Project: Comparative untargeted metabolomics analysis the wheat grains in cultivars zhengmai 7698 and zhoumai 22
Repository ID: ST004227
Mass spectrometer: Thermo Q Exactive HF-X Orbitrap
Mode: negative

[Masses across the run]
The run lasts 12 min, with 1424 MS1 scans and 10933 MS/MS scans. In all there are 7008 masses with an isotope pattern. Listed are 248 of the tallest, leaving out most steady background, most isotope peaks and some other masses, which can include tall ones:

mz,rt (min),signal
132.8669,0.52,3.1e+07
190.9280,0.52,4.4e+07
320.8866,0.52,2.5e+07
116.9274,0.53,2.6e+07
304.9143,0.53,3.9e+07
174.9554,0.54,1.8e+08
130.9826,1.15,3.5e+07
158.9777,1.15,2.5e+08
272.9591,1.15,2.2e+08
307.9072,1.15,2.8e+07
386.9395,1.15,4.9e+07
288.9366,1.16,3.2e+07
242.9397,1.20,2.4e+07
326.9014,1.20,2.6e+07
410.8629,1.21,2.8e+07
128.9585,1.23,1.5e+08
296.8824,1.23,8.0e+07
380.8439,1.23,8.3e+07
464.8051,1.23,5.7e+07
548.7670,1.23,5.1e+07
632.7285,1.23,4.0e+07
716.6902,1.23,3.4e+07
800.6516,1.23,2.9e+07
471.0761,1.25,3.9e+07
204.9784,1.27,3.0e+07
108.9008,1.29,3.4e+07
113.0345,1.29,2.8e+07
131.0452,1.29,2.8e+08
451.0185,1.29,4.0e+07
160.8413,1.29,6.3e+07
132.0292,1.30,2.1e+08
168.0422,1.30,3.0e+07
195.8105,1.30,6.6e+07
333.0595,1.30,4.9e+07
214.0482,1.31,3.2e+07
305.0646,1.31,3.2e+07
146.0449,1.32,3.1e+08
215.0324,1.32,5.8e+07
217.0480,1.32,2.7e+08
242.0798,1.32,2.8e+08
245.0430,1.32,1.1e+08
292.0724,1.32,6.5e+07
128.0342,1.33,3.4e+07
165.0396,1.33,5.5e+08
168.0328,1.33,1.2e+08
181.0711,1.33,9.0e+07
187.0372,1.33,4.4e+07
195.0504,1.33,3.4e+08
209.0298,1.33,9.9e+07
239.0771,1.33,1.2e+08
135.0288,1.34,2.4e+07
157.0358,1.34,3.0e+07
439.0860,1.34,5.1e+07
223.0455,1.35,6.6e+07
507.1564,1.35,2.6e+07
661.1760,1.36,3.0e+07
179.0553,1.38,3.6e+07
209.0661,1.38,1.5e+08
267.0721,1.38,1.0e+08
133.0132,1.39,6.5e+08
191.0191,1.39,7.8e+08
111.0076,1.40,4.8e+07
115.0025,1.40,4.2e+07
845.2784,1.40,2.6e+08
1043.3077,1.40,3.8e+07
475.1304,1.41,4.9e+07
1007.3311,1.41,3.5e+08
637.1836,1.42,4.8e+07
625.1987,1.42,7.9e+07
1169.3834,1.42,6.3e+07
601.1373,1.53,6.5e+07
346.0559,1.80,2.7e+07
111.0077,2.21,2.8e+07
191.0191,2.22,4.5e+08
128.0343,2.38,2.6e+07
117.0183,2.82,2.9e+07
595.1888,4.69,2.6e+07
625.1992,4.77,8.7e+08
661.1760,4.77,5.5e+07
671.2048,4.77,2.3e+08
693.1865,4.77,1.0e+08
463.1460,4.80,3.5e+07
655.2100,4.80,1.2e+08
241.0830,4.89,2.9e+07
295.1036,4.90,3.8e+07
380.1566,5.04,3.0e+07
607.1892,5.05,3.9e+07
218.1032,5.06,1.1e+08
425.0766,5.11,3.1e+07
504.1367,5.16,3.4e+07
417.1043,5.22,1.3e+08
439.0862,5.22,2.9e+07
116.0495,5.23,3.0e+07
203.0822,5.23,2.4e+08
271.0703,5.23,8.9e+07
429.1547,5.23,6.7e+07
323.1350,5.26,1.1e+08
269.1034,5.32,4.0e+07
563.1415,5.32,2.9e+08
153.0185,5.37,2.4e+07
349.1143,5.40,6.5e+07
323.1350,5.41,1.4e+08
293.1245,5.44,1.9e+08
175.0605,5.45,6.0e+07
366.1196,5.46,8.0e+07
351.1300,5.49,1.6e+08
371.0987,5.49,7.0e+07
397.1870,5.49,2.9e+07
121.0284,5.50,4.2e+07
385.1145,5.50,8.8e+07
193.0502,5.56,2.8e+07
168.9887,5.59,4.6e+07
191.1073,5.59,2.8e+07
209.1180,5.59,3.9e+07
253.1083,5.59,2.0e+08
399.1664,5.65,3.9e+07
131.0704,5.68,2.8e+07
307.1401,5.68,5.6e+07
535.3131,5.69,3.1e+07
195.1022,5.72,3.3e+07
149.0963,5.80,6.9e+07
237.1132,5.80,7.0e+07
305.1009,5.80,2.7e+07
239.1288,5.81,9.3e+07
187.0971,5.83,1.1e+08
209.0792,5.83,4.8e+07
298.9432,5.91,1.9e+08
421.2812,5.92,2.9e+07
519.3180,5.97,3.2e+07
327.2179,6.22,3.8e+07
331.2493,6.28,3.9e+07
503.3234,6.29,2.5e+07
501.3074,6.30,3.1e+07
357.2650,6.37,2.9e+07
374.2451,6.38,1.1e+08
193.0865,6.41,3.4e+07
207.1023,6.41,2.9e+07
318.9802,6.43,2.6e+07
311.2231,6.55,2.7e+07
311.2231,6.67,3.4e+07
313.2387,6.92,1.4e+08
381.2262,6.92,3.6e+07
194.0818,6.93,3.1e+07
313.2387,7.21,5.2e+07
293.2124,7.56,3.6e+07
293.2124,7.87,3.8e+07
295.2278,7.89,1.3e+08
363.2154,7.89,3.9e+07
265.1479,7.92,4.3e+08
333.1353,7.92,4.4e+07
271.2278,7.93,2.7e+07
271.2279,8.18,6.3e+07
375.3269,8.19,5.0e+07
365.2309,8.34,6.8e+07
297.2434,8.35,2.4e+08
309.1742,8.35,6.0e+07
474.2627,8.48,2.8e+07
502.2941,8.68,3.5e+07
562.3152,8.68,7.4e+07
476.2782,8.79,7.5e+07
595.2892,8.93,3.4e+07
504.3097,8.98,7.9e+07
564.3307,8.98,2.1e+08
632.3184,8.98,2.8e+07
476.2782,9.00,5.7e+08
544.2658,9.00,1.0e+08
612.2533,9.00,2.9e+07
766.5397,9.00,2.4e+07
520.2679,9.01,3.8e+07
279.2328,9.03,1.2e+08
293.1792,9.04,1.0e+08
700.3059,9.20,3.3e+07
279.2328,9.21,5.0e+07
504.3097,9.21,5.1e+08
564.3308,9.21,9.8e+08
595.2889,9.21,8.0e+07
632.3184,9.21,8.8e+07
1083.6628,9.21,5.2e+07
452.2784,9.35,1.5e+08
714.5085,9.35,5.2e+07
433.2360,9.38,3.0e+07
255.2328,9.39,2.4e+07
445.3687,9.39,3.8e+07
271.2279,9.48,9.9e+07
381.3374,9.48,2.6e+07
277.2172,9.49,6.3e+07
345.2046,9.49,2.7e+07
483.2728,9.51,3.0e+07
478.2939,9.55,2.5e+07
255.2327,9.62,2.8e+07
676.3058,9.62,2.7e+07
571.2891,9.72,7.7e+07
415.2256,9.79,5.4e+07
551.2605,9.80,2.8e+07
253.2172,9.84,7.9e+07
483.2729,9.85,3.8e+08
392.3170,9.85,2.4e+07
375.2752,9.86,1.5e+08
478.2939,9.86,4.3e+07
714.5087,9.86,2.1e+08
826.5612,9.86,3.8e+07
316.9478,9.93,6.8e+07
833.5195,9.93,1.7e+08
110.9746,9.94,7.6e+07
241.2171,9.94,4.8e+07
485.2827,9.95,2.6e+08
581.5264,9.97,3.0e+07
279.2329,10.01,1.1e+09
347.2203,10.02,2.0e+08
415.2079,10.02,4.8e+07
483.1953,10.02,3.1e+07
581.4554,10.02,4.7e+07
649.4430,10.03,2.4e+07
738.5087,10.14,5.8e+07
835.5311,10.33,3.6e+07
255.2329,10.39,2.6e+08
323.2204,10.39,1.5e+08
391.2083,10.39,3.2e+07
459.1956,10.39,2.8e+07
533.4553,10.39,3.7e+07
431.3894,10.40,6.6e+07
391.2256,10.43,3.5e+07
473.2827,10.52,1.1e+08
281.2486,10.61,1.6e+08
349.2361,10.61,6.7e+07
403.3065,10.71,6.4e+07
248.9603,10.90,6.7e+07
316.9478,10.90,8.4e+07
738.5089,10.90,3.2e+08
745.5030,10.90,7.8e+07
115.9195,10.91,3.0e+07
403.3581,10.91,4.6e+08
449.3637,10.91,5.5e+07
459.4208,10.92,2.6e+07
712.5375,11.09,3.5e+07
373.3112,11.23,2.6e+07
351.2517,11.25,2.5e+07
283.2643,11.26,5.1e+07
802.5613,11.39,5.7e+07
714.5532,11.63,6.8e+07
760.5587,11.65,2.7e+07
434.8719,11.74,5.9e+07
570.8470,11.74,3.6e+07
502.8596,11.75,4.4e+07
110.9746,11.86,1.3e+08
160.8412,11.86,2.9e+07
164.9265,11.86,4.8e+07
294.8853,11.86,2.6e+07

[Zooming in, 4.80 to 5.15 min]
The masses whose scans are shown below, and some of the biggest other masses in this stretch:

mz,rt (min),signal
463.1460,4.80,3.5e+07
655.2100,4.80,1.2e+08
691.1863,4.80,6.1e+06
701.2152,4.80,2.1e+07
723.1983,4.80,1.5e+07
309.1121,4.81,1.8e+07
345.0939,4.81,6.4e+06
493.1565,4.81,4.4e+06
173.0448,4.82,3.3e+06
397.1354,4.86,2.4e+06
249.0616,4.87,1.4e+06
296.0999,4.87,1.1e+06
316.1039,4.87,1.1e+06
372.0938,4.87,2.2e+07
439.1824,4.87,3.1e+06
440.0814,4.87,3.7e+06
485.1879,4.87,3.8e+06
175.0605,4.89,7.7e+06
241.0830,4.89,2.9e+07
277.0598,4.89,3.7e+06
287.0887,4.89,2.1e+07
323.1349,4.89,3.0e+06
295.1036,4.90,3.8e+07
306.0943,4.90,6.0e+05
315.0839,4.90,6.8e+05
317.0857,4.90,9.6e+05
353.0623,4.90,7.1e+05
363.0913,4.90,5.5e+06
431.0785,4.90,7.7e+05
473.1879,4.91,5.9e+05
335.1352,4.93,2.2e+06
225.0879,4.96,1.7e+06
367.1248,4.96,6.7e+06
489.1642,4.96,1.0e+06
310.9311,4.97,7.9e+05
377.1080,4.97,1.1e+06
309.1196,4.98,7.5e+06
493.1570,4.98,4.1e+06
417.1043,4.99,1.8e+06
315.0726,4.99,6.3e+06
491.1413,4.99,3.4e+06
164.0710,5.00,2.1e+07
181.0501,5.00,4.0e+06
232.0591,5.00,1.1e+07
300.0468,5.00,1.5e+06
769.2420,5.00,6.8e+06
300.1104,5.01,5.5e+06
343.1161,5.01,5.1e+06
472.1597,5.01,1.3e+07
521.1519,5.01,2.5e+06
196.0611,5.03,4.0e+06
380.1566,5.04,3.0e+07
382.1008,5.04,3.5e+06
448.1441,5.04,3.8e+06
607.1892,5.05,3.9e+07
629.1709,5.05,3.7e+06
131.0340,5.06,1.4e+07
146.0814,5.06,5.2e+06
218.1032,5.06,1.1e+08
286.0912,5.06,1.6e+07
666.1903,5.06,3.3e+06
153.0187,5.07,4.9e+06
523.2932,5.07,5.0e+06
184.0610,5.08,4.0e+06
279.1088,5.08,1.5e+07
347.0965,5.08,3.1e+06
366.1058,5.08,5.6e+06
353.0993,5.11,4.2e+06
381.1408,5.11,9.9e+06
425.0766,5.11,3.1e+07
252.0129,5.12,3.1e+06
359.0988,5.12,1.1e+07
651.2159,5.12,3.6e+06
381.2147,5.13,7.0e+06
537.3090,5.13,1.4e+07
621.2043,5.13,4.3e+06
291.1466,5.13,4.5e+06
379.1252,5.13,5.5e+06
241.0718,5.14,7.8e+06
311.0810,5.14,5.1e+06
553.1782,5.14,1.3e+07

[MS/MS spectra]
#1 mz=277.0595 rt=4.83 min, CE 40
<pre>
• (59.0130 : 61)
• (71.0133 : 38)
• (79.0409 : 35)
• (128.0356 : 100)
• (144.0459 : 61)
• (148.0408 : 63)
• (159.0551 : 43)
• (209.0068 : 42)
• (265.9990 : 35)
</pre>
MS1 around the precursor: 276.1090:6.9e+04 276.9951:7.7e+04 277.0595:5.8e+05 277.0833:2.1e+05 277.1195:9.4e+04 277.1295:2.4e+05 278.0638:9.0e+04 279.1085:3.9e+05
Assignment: Ion C10H14ClN2O5-, likely [M+Cl]- of C10H14N2O5; structure open. Another ion of the same compound would help confirm this. Confidence 0.74. The spectrum may be mixed.
Annotated peaks:
m/z 59.0130 C2H3O2-
m/z 71.0133 C3H3O2-
m/z 159.0551 C9H7N2O-

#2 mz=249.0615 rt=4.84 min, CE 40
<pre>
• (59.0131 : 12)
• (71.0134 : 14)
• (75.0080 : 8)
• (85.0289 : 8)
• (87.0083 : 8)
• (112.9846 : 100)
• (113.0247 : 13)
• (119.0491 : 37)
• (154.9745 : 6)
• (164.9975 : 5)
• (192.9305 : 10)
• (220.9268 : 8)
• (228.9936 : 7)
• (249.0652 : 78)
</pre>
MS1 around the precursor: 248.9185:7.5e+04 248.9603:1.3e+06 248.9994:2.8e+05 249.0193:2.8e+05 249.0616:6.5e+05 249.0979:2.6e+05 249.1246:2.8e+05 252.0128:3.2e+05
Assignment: No formula scored well. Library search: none. The spectrum may be mixed.

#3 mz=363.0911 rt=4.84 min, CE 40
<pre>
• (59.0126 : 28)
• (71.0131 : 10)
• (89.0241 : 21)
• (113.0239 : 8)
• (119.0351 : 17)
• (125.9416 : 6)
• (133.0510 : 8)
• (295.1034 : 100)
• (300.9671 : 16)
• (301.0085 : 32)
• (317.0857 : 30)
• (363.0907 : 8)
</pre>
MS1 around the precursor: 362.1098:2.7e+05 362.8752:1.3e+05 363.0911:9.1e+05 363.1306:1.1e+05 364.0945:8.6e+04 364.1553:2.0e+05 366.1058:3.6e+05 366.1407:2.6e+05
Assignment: Ion formula probably C12H20NaO11-. Another ion of the same compound would help confirm this.

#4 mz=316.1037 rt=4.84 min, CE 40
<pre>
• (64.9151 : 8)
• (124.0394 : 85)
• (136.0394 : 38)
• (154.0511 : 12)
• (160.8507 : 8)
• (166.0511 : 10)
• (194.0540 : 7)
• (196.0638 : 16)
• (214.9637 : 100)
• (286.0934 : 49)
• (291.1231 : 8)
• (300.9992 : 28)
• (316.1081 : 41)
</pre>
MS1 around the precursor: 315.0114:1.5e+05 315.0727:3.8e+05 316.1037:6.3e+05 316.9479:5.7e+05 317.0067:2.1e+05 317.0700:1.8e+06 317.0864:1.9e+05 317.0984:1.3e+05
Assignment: Ion formula probably C13H18NO8-.

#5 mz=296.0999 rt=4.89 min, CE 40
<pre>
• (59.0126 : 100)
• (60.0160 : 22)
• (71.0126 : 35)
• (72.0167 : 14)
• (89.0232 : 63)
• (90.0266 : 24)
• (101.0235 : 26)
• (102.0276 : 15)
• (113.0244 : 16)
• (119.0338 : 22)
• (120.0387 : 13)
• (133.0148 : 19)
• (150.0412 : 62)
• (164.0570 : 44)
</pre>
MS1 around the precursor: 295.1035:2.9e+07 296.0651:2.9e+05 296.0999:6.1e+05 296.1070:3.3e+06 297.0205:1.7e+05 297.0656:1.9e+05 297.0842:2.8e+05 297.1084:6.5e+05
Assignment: Mass differences fit C5H8O4 to 164.0570, C6H10O4 to 150.0412. No formula scored well. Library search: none. The spectrum may be mixed.

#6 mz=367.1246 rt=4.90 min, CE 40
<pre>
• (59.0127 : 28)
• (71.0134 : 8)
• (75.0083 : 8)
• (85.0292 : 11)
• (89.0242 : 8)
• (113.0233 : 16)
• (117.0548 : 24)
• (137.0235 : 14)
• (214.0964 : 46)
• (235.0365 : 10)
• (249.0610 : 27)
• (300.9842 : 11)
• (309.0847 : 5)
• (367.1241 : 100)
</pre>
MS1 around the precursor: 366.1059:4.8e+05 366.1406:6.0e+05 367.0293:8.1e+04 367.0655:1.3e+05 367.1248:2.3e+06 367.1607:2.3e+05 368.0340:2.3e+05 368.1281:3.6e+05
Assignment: The ion is C14H23O11-. Confidence 0.99.
Annotated peaks:
m/z 59.0127 C2H3O2-
m/z 71.0134 C3H3O2-
m/z 75.0083 C2H3O3-
m/z 85.0292 C4H5O2-
m/z 89.0242 C3H5O3-
m/z 113.0233 C5H5O3-
m/z 117.0548 C5H9O3-
m/z 137.0235 C7H5O3-
m/z 249.0610 C9H13O8-
m/z 367.1241 C14H23O11- precursor

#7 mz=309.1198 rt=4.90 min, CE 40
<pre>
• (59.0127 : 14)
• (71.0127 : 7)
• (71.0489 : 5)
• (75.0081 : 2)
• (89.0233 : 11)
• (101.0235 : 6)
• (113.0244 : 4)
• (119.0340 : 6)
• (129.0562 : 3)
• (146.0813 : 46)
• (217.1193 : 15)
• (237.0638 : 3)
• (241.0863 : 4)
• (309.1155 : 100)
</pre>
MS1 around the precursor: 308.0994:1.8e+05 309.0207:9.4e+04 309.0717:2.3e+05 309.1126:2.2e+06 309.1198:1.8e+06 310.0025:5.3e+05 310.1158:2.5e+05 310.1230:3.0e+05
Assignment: The ion is C12H21O9-. This scan alone may not settle the call. The spectrum may be mixed.

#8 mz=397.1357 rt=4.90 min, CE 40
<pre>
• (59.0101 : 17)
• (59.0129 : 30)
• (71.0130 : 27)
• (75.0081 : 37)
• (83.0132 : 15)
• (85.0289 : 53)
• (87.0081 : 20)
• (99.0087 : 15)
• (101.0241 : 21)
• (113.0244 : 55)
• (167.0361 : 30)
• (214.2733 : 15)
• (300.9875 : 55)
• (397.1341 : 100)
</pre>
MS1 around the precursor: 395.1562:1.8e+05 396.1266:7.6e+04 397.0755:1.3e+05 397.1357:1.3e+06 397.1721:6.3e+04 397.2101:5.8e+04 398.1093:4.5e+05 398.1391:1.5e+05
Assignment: The ion is C15H25O12-. Confidence 1.00.
Annotated peaks:
m/z 59.0129 C2H3O2-
m/z 71.0130 C3H3O2-
m/z 75.0081 C2H3O3-
m/z 83.0132 C4H3O2-
m/z 85.0289 C4H5O2-
m/z 87.0081 C3H3O3-
m/z 99.0087 C4H3O3-
m/z 101.0241 C4H5O3-
m/z 113.0244 C5H5O3-
m/z 397.1341 C15H25O12- precursor

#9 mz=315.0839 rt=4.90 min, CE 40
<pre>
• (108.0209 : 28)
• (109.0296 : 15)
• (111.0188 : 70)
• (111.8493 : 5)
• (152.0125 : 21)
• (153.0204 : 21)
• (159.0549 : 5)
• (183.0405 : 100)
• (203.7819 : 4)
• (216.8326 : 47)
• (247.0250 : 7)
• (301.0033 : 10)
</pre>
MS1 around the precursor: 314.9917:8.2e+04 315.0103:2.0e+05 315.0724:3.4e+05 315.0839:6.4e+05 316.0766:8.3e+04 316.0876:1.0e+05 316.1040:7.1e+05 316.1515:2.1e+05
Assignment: Ion C12H15N2O8-, likely [M-H]- of C12H16N2O8; structure open. Confidence 0.76. The spectrum may be mixed.
Structure candidates for C12H16N2O8 [M-H]-, most likely first:
O=C(O)CCn1c(=O)ccn(C2OC(CO)C(O)C2O)c1=O (in silico) 7%
CCOC(=O)c1cc(=O)[nH]c(=O)n1C1OC(CO)C(O)C1O 7%
COC(=O)c1ncn(C2OC(CO)C(O)C2O)c1C(=O)OC 4%
not listed 82%
Annotated peaks:
m/z 108.0209 C6H4O2-•
m/z 109.0296 C6H5O2-
m/z 111.0188 C4H3N2O2-
m/z 159.0549 C9H7N2O-
m/z 183.0405 C7H7N2O4-

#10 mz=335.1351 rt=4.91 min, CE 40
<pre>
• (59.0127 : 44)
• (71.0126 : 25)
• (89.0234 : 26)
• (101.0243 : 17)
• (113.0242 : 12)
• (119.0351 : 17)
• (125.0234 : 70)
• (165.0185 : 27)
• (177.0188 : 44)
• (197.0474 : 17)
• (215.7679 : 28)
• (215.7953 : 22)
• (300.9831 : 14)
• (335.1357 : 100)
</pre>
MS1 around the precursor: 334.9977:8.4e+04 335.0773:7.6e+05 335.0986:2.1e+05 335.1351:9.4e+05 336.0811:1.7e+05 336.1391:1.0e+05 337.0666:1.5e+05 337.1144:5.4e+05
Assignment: Formula candidates: C15H19N4O5-, score 0.16. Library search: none. The spectrum may be mixed.

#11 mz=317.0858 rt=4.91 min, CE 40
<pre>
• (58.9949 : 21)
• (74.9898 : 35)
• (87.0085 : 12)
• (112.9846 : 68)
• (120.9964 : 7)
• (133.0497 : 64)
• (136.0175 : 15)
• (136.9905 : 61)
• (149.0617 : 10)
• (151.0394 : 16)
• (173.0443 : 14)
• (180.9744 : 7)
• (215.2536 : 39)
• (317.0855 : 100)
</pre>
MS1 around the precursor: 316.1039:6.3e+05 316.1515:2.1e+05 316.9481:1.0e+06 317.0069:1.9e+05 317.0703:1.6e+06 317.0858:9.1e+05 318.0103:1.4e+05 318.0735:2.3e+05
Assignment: No formula scored well. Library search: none. The spectrum may be mixed.

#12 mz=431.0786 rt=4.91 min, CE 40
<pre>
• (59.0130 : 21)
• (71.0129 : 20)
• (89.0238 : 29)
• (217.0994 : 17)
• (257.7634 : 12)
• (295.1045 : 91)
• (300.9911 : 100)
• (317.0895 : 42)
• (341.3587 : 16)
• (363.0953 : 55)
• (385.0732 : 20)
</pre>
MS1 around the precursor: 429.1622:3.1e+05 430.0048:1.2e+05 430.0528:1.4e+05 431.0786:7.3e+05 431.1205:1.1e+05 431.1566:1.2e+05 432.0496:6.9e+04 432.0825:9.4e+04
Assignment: Formula candidates: C16H21N2O8P2-, score 0.27. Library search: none.

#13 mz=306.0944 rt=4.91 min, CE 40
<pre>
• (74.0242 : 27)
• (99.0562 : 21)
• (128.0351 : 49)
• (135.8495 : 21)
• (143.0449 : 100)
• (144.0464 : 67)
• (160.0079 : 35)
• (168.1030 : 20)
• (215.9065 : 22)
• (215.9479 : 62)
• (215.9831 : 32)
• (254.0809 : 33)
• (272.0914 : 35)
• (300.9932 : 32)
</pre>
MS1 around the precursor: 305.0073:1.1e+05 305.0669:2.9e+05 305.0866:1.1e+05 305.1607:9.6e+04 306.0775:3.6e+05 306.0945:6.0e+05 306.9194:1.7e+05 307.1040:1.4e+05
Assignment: No formula scored well. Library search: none.

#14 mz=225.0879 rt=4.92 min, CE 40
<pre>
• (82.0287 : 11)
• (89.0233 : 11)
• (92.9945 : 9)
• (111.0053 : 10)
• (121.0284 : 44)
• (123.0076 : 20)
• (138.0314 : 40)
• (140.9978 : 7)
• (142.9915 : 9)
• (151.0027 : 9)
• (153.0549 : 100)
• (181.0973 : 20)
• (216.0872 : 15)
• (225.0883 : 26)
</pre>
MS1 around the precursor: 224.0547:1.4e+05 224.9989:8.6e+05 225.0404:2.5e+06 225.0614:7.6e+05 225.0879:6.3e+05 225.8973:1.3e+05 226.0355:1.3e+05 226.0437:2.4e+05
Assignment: Ion formula probably C10H13N2O4-. This spectrum alone may not be enough to confirm it. Confidence 0.79. The spectrum may be mixed.
Structure candidates for C10H14N2O4 [M-H]-, most likely first:
Cyclo(Pro-Glu), O=C(O)CCC1NC(=O)C2CCCN2C1=O 35%
not listed 65%
Annotated peaks:
m/z 82.0287 C4H4NO-
m/z 89.0233 C3H5O3-
m/z 121.0284 C7H5O2-
m/z 138.0314 C7H6O3-•
m/z 153.0549 C8H9O3-
m/z 181.0973 C9H13N2O2-
m/z 225.0883 C10H13N2O4- precursor

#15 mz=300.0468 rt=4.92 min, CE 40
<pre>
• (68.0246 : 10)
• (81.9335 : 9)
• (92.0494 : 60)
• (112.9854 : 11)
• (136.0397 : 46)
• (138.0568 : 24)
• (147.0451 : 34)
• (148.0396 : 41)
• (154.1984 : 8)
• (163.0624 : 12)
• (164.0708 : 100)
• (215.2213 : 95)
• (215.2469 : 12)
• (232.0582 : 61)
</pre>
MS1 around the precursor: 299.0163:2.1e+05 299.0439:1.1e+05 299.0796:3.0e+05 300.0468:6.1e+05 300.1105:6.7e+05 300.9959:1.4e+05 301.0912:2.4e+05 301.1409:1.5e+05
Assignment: No formula scored well. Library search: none. The spectrum may be mixed.

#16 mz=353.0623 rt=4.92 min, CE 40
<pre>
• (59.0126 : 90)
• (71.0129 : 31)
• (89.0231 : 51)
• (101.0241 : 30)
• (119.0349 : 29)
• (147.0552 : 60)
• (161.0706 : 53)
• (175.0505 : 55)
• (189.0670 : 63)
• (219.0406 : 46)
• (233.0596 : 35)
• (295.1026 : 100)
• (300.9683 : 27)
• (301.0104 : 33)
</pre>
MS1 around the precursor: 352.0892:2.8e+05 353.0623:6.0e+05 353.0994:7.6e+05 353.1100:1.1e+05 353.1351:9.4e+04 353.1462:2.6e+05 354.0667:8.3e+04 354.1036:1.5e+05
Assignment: No formula scored well. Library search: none. The spectrum may be mixed.

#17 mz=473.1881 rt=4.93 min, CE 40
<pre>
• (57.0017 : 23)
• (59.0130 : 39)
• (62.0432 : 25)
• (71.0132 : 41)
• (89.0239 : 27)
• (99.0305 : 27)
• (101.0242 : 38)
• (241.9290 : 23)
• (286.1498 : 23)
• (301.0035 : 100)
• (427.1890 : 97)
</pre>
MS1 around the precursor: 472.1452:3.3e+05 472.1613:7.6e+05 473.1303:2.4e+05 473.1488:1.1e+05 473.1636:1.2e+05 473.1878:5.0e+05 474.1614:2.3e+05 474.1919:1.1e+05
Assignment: Ion formula probably C18H33O14-. Another ion of the same compound would help confirm this. Confidence 0.81.
Annotated peaks:
m/z 59.0130 C2H3O2-
m/z 71.0132 C3H3O2-
m/z 89.0239 C3H5O3-
m/z 101.0242 C4H5O3-

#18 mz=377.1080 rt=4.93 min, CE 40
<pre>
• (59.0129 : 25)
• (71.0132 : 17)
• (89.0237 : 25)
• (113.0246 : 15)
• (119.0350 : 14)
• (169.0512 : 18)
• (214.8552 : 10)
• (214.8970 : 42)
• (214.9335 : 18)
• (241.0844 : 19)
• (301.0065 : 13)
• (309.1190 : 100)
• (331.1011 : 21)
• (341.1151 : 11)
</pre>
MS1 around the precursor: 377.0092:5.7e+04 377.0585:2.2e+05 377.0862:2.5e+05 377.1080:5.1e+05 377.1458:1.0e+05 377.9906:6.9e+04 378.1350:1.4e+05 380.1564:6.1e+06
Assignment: The ion is C15H21O11-. This scan alone may not settle the call. The spectrum may be mixed.

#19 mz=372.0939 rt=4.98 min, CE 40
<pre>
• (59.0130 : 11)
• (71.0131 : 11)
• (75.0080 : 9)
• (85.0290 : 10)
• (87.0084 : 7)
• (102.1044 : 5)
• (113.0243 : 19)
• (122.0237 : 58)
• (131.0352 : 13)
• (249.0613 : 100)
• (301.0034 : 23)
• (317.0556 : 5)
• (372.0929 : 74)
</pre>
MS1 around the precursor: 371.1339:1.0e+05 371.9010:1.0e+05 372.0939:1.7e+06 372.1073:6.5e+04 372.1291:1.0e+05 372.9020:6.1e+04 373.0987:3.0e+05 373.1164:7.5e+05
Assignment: The ion is C15H18NO10-.

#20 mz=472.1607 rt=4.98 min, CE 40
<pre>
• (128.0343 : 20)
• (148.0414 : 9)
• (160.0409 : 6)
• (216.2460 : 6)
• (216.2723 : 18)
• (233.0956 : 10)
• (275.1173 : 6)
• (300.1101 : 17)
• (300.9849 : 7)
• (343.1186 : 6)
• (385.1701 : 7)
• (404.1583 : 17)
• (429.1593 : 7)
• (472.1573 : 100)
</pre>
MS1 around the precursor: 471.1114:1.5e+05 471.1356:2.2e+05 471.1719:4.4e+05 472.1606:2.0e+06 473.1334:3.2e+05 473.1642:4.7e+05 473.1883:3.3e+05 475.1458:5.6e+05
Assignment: No formula scored well. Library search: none.

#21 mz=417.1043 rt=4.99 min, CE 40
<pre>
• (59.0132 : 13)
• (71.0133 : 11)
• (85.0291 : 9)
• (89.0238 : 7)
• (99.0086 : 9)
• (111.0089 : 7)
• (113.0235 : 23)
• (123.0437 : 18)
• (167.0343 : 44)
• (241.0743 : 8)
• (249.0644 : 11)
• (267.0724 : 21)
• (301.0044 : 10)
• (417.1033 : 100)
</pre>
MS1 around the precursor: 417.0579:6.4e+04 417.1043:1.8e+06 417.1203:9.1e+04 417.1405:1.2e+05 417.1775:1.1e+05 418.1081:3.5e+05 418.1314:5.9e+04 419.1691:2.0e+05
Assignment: The ion is C17H21O12-. Confidence 1.00.
Annotated peaks:
m/z 59.0132 C2H3O2-
m/z 71.0133 C3H3O2-
m/z 85.0291 C4H5O2-
m/z 89.0238 C3H5O3-
m/z 99.0086 C4H3O3-
m/z 111.0089 C5H3O3-
m/z 113.0235 C5H5O3-
m/z 123.0437 C7H7O2-
m/z 167.0343 C8H7O4-
m/z 417.1033 C17H21O12- precursor

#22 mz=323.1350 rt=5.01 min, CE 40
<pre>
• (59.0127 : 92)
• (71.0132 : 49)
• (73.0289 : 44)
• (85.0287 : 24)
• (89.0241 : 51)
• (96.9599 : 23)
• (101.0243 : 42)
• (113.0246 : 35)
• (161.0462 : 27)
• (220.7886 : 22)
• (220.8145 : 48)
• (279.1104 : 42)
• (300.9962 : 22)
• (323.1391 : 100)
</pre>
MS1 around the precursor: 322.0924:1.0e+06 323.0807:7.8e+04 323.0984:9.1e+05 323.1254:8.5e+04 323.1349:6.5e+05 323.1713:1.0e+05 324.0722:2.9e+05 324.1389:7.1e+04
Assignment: No formula scored well. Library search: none. The spectrum may be mixed.

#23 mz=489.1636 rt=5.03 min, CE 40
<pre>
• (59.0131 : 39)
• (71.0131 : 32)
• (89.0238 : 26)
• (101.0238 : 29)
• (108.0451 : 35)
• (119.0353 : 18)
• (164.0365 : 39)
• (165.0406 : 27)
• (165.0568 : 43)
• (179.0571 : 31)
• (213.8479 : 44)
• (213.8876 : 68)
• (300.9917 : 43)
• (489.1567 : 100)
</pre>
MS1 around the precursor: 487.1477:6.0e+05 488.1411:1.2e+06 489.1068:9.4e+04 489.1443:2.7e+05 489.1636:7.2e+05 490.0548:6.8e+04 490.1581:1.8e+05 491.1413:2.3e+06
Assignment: Mass differences fit C12H20O10 to 165.0568. No formula scored well. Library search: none.

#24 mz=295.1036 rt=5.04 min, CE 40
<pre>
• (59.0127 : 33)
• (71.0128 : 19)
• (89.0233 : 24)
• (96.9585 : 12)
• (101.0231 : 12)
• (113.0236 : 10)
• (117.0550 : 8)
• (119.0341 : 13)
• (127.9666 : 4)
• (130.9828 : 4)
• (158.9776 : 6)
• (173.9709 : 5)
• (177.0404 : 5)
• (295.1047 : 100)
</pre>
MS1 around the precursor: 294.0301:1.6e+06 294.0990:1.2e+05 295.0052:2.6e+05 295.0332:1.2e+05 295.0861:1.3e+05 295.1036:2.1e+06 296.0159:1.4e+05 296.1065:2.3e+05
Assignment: No formula scored well. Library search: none.

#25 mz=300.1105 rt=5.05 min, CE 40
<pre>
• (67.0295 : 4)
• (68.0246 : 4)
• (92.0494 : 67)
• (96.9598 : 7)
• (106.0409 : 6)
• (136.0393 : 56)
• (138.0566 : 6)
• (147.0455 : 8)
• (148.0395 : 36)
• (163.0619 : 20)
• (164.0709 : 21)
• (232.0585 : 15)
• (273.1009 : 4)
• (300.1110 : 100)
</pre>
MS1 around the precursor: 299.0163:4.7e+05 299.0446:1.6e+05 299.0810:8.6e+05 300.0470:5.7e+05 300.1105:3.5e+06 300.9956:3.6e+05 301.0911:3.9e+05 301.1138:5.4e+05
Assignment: No formula scored well. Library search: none.

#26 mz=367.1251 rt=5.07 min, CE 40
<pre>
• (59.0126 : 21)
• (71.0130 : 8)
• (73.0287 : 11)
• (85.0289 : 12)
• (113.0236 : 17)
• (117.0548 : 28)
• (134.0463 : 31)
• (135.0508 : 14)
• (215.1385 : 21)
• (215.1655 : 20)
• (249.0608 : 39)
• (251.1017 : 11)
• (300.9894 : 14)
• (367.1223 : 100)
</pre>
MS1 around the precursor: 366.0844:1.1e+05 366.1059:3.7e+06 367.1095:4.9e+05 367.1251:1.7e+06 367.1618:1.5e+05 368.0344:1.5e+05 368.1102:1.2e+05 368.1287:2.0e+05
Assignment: Ion formula probably C14H23O11-. Confidence 0.81.
Annotated peaks:
m/z 59.0126 C2H3O2-
m/z 71.0130 C3H3O2-
m/z 73.0287 C3H5O2-
m/z 85.0289 C4H5O2-
m/z 113.0236 C5H5O3-
m/z 117.0548 C5H9O3-
m/z 249.0608 C9H13O8-
m/z 367.1223 C14H23O11- precursor

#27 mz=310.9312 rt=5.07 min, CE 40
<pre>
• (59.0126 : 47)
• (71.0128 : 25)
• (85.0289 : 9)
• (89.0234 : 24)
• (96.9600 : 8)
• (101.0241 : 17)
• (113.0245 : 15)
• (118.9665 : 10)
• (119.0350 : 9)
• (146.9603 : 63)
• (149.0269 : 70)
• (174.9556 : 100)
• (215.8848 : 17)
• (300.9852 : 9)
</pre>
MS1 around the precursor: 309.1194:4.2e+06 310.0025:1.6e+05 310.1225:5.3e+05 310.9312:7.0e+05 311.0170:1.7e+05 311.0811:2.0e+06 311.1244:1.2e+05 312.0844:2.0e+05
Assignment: Likely inorganic or metal-containing ion. This scan alone may not settle the call. Confidence 0.78. The spectrum may be mixed.

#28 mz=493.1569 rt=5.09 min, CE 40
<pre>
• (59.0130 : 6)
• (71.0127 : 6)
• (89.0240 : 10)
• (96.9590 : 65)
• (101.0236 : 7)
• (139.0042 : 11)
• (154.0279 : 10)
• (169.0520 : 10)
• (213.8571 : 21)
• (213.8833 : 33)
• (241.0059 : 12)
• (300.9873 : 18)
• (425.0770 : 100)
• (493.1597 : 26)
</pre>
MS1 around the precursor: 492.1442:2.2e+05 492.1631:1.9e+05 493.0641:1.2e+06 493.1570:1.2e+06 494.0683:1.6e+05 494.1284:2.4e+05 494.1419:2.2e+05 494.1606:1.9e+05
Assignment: The ion is C20H29O14-. This scan alone may not settle the call. Some main peaks are unassigned, so the spectrum may be mixed. The spectrum may be mixed.

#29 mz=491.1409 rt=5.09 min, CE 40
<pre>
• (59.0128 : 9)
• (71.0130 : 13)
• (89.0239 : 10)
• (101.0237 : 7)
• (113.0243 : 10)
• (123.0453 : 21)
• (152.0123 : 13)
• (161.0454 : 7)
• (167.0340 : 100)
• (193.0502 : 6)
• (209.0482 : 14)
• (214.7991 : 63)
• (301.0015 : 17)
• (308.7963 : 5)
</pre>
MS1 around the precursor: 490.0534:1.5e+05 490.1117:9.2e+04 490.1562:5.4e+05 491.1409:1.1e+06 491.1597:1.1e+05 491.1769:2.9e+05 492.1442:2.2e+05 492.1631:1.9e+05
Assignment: The ion is C20H27O14-. This scan alone may not settle the call. Confidence 0.98.
Annotated peaks:
m/z 59.0128 C2H3O2-
m/z 71.0130 C3H3O2-
m/z 89.0239 C3H5O3-
m/z 101.0237 C4H5O3-
m/z 113.0243 C5H5O3-
m/z 123.0453 C7H7O2-
m/z 161.0454 C6H9O5-
m/z 167.0340 C8H7O4-
m/z 193.0502 C10H9O4-

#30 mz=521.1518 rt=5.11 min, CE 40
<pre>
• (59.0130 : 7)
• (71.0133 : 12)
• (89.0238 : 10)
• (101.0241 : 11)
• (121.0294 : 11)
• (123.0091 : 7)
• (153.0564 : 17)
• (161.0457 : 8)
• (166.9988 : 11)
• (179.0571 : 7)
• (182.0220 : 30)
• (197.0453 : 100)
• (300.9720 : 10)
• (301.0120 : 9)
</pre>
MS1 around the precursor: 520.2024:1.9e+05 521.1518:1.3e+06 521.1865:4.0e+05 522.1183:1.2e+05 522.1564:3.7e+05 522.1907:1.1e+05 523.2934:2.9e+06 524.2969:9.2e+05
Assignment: Ion formula probably C21H29O15-. This scan alone may not settle the call. Confidence 0.80.
Annotated peaks:
m/z 59.0130 C2H3O2-
m/z 71.0133 C3H3O2-
m/z 89.0238 C3H5O3-
m/z 101.0241 C4H5O3-
m/z 121.0294 C7H5O2-
m/z 197.0453 C9H9O5-

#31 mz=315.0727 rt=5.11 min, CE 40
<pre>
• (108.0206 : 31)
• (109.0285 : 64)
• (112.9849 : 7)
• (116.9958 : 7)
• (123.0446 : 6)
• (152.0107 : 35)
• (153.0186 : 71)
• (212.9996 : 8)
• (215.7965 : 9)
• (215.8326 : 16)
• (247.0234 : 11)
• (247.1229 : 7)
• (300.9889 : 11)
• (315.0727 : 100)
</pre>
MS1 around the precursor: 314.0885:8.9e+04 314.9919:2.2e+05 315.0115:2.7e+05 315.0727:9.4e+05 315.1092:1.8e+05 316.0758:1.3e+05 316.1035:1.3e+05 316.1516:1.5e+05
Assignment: Mass differences fit C6H10O5 to 153.0186. Formula candidates: C13H15O9-, score 0.94. Under C13H15O9-: assigned ions: 247.0234 C12H7O6-, 153.0186 C7H5O4-, 123.0446 C7H7O2-, 109.0285 C6H5O2-. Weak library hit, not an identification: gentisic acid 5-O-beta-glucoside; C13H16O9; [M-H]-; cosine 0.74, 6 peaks.

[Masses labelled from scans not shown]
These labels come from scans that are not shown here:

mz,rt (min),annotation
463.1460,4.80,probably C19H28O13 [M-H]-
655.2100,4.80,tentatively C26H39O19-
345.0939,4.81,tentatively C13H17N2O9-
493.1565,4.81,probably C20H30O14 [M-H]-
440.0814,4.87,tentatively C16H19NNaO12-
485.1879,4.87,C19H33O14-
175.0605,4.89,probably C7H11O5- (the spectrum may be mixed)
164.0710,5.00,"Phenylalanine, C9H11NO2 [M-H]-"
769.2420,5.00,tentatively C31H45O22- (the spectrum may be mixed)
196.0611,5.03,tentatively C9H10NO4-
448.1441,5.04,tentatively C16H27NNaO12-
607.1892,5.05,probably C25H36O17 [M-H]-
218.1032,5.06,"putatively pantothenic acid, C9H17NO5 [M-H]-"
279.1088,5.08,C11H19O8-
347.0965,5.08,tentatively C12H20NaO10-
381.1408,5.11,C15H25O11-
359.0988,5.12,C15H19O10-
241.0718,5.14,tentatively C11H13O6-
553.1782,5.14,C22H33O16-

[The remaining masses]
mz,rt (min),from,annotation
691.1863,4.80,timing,probably [M+Cl]- of the molecule that gives 655.2100 (tentatively C26H40O19)
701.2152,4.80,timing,probably [M+HCOO]- of the molecule that gives 655.2100 (tentatively C26H40O19)
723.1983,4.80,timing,probably [M-H+HCOONa]- of the molecule that gives 655.2100 (tentatively C26H40O19)
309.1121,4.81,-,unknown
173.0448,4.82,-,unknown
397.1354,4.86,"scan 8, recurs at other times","C15H25O12- (perhaps background, or a peak's tail)"
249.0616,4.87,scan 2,unknown
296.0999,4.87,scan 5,unknown
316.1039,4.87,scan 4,tentatively C13H18NO8-
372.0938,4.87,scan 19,probably C15H18NO10-
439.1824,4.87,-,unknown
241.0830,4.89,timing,probably [M-H]- of the molecule that gives 277.0598 (C10H14N2O5)
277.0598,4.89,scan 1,probably C10H14N2O5 [M+Cl]- (the spectrum may be mixed)
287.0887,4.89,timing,probably [M+HCOO]- of the molecule that gives 277.0598 (C10H14N2O5)
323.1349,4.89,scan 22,unknown
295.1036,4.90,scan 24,unknown
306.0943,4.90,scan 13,unknown
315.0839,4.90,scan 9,probably C12H16N2O8 [M-H]- (the spectrum may be mixed)
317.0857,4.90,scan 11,unknown
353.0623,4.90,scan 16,unknown
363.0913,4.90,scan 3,tentatively C12H20NaO11-
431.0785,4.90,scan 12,unknown
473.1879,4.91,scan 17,tentatively C18H33O14-
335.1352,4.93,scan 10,unknown
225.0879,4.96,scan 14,tentatively C10H13N2O4- (the spectrum may be mixed)
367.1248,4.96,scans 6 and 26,C14H23O11-
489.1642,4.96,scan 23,unknown
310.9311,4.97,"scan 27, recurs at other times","probably an inorganic or metal-containing ion (perhaps background, or a peak's tail)"
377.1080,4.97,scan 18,probably C15H21O11- (the spectrum may be mixed)
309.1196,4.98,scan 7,probably C12H21O9- (the spectrum may be mixed)
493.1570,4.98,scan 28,probably C20H29O14- (the spectrum may be mixed)
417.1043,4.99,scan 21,C17H21O12-
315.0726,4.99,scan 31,unknown
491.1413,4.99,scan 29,probably C20H27O14-
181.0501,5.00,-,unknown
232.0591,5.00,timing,probably [M-H+HCOONa]- of the molecule that gives 164.0710 (Phenylalanine)
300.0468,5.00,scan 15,unknown
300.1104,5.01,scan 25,unknown
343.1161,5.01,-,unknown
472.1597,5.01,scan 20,unknown
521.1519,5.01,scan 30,tentatively C21H29O15-
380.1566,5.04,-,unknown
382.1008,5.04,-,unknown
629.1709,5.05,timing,probably [M+Na-2H]- of the molecule that gives 607.1892 (C25H36O17)
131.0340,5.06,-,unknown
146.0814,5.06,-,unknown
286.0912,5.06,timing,probably [M-H+HCOONa]- of the molecule that gives 218.1032 (putatively pantothenic acid)
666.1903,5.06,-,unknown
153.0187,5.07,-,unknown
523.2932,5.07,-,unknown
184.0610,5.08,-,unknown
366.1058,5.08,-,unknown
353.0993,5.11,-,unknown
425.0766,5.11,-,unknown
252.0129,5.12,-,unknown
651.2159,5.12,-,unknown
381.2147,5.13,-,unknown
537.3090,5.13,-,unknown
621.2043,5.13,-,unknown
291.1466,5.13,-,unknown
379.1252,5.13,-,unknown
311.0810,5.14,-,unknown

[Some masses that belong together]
- At 4.80 min, 4 masses probably come from one molecule, C26H40O19: 655.2100 [M-H]-, 701.2152 [M+HCOO]-, 691.1863 [M+Cl]- and 723.1983 [M-H+HCOONa]-.
- At 4.89 min, 3 masses probably come from one molecule, C10H14N2O5: 277.0598 [M+Cl]-, 241.0830 [M-H]- and 287.0887 [M+HCOO]-.
- At 5.00 min, 2 masses probably come from one molecule, Phenylalanine (C9H11NO2): 164.0710 [M-H]- and 232.0591 [M-H+HCOONa]-.
- At 5.05 min, 2 masses probably come from one molecule, C25H36O17: 607.1892 [M-H]- and 629.1709 [M+Na-2H]-.
- At 5.06 min, 2 masses probably come from one molecule, putatively pantothenic acid (C9H17NO5): 218.1032 [M-H]- and 286.0912 [M-H+HCOONa]-.